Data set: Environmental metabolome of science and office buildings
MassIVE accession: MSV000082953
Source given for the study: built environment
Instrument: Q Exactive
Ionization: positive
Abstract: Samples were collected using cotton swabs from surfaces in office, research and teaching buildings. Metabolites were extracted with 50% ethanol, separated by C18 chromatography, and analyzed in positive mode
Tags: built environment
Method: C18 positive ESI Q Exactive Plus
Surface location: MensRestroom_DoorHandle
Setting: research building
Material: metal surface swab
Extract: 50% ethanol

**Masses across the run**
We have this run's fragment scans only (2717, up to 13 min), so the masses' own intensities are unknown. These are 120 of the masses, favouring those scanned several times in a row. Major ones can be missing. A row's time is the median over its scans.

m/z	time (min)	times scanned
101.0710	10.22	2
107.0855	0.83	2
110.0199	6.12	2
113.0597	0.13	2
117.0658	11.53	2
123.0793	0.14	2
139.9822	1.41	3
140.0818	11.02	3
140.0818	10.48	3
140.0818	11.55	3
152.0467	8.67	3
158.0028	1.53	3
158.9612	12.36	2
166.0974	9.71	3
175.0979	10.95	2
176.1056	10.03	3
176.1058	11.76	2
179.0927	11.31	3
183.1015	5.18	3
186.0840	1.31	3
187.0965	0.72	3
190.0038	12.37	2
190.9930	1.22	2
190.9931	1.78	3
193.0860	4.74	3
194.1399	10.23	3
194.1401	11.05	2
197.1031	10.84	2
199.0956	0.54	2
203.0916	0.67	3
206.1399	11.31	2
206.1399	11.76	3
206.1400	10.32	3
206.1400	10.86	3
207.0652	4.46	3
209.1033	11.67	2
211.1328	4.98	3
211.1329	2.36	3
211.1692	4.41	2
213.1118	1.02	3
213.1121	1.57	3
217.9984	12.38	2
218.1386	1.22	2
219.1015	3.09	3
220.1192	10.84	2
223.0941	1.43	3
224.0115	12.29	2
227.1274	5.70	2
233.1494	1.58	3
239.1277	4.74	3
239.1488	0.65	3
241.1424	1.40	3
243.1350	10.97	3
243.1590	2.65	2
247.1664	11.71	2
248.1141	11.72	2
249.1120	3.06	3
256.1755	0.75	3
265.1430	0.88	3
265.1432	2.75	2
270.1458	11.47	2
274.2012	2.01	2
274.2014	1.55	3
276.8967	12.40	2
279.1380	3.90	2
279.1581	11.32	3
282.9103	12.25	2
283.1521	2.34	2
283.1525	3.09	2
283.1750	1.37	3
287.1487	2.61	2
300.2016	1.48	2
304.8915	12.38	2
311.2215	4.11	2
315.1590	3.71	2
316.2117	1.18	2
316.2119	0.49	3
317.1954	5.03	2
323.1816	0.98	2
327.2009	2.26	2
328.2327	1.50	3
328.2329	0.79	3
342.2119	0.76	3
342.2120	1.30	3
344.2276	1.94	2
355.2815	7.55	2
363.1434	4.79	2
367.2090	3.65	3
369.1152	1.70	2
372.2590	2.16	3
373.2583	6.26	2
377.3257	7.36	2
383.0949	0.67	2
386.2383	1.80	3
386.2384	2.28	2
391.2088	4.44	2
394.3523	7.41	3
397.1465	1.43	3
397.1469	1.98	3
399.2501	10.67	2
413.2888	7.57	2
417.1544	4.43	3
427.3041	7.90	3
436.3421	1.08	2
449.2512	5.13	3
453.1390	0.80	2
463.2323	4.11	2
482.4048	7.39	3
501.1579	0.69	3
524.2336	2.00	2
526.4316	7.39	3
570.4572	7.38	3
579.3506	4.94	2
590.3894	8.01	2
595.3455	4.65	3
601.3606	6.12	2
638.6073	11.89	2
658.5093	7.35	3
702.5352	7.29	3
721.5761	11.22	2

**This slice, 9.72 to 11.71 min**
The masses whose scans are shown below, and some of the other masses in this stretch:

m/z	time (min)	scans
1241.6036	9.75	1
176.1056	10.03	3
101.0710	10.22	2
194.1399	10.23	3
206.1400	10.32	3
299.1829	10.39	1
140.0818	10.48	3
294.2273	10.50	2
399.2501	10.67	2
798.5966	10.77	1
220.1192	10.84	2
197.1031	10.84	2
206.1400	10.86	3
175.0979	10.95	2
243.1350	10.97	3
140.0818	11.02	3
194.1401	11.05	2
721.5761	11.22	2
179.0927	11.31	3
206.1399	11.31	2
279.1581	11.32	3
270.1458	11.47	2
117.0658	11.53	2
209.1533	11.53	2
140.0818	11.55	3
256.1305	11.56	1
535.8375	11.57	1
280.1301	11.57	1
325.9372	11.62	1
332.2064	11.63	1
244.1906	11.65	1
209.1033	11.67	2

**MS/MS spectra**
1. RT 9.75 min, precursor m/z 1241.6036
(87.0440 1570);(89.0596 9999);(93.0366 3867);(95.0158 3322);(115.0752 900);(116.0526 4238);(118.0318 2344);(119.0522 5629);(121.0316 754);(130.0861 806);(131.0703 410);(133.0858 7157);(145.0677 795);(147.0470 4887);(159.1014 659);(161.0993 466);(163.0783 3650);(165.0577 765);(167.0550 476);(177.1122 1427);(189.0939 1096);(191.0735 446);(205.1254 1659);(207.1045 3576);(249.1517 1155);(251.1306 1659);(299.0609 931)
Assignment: Small ions: 159.1014 C8H15O3+, 133.0858 C6H13O3+, 130.0861 C6H12NO2+, 115.0752 C6H11O2+, 89.0596 C4H9O2+, 87.0440 C4H7O2+. Often a marker: 133.0858 (polyethylene glycol unit), 89.0596 (polyethylene glycol unit); isomers are possible. No formula scored well. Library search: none.

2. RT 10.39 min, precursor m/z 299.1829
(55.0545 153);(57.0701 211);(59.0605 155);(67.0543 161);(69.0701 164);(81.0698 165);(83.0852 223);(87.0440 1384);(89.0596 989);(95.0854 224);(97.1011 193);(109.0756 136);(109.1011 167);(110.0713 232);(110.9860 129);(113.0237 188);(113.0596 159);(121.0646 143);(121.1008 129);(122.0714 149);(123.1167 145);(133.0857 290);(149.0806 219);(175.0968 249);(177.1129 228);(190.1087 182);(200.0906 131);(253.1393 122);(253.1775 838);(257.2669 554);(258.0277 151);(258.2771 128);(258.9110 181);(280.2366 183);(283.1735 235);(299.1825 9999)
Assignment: Ion C14H28NaO5+, likely [M+Na]+ of C14H28O5; structure open. This ion alone may not settle the call. Estimated probability 0.90.
Peak formulas, by exact mass:
  299.1825 C14H28NaO5+ (precursor)
  253.1775 C13H26NaO3+
  177.1129 C8H17O4+
  175.0968 C8H15O4+
  149.0806 C6H13O4+
  133.0857 C6H13O3+
  123.1167 C9H15+
  121.1008 C9H13+
  121.0646 C8H9O+
  113.0596 C6H9O2+
  113.0237 C5H5O3+
  109.1011 C8H13+
  97.1011 C7H13+
  95.0854 C7H11+
  89.0596 C4H9O2+
  87.0440 C4H7O2+
  83.0852 C6H11+
  81.0698 C6H9+
  69.0701 C5H9+
  67.0543 C5H7+
  57.0701 C4H9+
  55.0545 C4H7+

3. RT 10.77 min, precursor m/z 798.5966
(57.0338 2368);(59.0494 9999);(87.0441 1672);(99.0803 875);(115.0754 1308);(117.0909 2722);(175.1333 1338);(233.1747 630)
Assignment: Small ions: 117.0909 C6H13O2+, 115.0754 C6H11O2+, 99.0803 C6H11O+, 87.0441 C4H7O2+, 59.0494 C3H7O+, 57.0338 C3H5O+. No formula scored well. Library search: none.

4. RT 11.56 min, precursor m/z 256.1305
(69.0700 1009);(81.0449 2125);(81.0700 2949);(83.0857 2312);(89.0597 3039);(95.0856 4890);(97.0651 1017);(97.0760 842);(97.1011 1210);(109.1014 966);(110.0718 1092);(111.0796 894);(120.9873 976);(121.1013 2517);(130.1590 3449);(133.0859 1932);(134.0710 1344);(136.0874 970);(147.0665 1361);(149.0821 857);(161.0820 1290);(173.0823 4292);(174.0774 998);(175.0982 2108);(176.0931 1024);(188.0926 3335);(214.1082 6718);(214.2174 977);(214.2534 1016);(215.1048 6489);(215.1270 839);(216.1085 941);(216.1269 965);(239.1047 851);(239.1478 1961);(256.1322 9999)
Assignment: Losses from the precursor: NH3 to 239.1047, C6H10O4 to 110.0718. Small ions: 174.0774 C8H8N5+, 173.0823 C9H9N4+, 161.0820 C8H9N4+, 149.0821 C7H9N4+, 147.0665 C7H7N4+, 134.0710 C7H8N3+, 133.0859 C6H13O3+, 130.1590 C8H20N+, 121.1013 C9H13+, 109.1014 C8H13+, 97.1011 C7H13+, 97.0760 C5H9N2+, 97.0651 C6H9O+, 95.0856 C7H11+, 89.0597 C4H9O2+, 83.0857 C6H11+, 81.0700 C6H9+, 81.0449 C4H5N2+, 69.0700 C5H9+. Often a marker: 133.0859 (polyethylene glycol unit), 89.0597 (polyethylene glycol unit); isomers are possible. No formula scored well. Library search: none.

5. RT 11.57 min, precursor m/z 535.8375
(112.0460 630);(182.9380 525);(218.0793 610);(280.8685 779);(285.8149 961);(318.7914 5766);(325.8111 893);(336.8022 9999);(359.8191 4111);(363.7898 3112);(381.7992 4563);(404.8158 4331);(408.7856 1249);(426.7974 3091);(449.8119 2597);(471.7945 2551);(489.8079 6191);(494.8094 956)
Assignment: Reads as inorganic or metal-containing ion. Estimated probability 0.80.

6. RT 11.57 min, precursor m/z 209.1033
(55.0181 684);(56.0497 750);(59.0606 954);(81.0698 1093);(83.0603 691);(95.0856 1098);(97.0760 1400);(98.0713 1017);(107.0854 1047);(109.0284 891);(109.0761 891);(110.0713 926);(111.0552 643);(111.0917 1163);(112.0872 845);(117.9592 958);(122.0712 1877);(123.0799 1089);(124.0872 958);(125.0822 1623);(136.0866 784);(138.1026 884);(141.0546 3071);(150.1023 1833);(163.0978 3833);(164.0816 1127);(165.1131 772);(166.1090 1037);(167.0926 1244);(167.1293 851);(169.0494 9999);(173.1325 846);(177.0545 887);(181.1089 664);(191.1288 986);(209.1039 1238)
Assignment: Tentative composition C9H13N4O2+. This scan alone may not settle the call. Estimated probability 0.76.
Peak formulas, by exact mass:
  209.1039 C9H13N4O2+ (precursor)
  181.1089 C8H13N4O+
  167.0926 C7H11N4O+
  165.1131 C8H13N4+
  164.0816 C8H10N3O+
  163.0978 C8H11N4+
  150.1023 C8H12N3+
  138.1026 C7H12N3+
  136.0866 C7H10N3+
  125.0822 C5H9N4+
  124.0872 C6H10N3+
  122.0712 C6H8N3+
  112.0872 C5H10N3+
  111.0917 C6H11N2+
  111.0552 C5H7N2O+
  110.0713 C5H8N3+
  109.0761 C6H9N2+
  109.0284 C6H5O2+
  98.0713 C4H8N3+
  97.0760 C5H9N2+
  95.0856 C7H11+
  83.0603 C4H7N2+
  81.0698 C6H9+
  59.0606 C2H7N2+
  56.0497 C3H6N+
  55.0181 C3H3O+

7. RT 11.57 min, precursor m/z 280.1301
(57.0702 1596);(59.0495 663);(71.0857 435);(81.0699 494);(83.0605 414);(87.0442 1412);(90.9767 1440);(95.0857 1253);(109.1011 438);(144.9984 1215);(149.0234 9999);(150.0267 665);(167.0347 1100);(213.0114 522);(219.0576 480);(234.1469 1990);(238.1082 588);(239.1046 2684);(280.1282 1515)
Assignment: Small ions: 95.0857 C7H11+, 87.0442 C4H7O2+, 59.0495 C3H7O+, 57.0702 C4H9+. No formula scored well. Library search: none.

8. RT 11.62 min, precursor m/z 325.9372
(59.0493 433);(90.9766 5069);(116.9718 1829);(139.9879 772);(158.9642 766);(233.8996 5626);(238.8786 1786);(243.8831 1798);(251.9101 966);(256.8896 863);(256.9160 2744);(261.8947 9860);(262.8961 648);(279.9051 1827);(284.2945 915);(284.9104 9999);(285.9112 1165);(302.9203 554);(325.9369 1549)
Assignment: Reads as inorganic or metal-containing ion. Estimated probability 0.80.

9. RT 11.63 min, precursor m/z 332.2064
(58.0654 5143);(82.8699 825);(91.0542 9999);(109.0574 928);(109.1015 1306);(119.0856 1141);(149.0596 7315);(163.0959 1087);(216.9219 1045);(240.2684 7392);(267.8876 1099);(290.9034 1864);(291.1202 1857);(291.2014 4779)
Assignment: Tentative composition C16H30NO6+. The call may need more than this one scan. Estimated probability 0.68.
Peak formulas, by exact mass:
  163.0959 C7H15O4+
  149.0596 C9H9O2+
  119.0856 C9H11+
  109.1015 C8H13+
  91.0542 C7H7+
  58.0654 C3H8N+

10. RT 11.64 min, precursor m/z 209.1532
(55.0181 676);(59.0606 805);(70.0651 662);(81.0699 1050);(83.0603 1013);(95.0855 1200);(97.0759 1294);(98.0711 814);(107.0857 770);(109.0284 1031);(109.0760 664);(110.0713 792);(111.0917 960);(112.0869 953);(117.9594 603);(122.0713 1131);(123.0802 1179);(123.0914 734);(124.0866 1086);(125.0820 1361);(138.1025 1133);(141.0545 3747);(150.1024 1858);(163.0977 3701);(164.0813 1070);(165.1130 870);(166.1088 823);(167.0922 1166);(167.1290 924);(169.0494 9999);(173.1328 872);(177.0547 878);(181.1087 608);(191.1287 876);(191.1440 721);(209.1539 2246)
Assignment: Tentative composition C13H21O2+. The call may need more than this one scan. Much of the strong signal is not assigned to this ion.

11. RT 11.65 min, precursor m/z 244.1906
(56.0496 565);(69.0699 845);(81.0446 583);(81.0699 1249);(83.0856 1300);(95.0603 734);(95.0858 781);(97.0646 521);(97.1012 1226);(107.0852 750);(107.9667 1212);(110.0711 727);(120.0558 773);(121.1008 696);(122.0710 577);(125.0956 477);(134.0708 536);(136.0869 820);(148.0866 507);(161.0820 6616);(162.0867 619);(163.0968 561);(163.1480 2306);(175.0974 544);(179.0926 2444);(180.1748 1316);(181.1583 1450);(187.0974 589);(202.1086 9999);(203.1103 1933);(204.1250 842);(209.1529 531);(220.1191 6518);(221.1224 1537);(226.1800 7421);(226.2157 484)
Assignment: Ion C13H26NO3+, likely [M+H]+ of C13H25NO3; structure open. Much of the strong signal is not assigned to this ion.

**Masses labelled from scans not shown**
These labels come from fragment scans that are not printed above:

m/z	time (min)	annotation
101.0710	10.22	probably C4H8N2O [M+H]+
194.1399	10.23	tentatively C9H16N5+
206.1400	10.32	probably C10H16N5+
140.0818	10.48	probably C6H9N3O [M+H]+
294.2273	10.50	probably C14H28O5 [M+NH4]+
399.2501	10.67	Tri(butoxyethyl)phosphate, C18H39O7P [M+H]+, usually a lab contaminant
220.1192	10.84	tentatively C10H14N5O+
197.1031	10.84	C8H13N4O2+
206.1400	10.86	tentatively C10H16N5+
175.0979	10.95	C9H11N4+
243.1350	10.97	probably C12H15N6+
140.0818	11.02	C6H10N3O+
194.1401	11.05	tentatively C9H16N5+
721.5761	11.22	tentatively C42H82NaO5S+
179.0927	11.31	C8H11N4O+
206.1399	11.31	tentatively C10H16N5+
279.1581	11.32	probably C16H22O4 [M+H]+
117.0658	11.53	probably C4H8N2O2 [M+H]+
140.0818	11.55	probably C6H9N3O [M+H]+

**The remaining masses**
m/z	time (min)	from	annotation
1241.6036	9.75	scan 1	unknown
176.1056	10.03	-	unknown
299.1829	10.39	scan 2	probably C14H28O5 [M+Na]+
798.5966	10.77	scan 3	unknown
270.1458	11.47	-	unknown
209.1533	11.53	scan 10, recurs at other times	tentatively C13H21O2+ (the spectrum may be mixed) (perhaps background, or a peak's tail)
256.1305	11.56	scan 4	unknown
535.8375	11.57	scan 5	probably an inorganic or metal-containing ion
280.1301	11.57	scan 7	unknown
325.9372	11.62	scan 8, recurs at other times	probably an inorganic or metal-containing ion (perhaps background, or a peak's tail)
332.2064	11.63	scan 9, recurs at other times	tentatively C16H30NO6+ (perhaps background, or a peak's tail)
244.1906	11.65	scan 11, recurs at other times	probably C13H25NO3 [M+H]+ (the spectrum may be mixed) (perhaps background, or a peak's tail)
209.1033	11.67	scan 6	tentatively C9H13N4O2+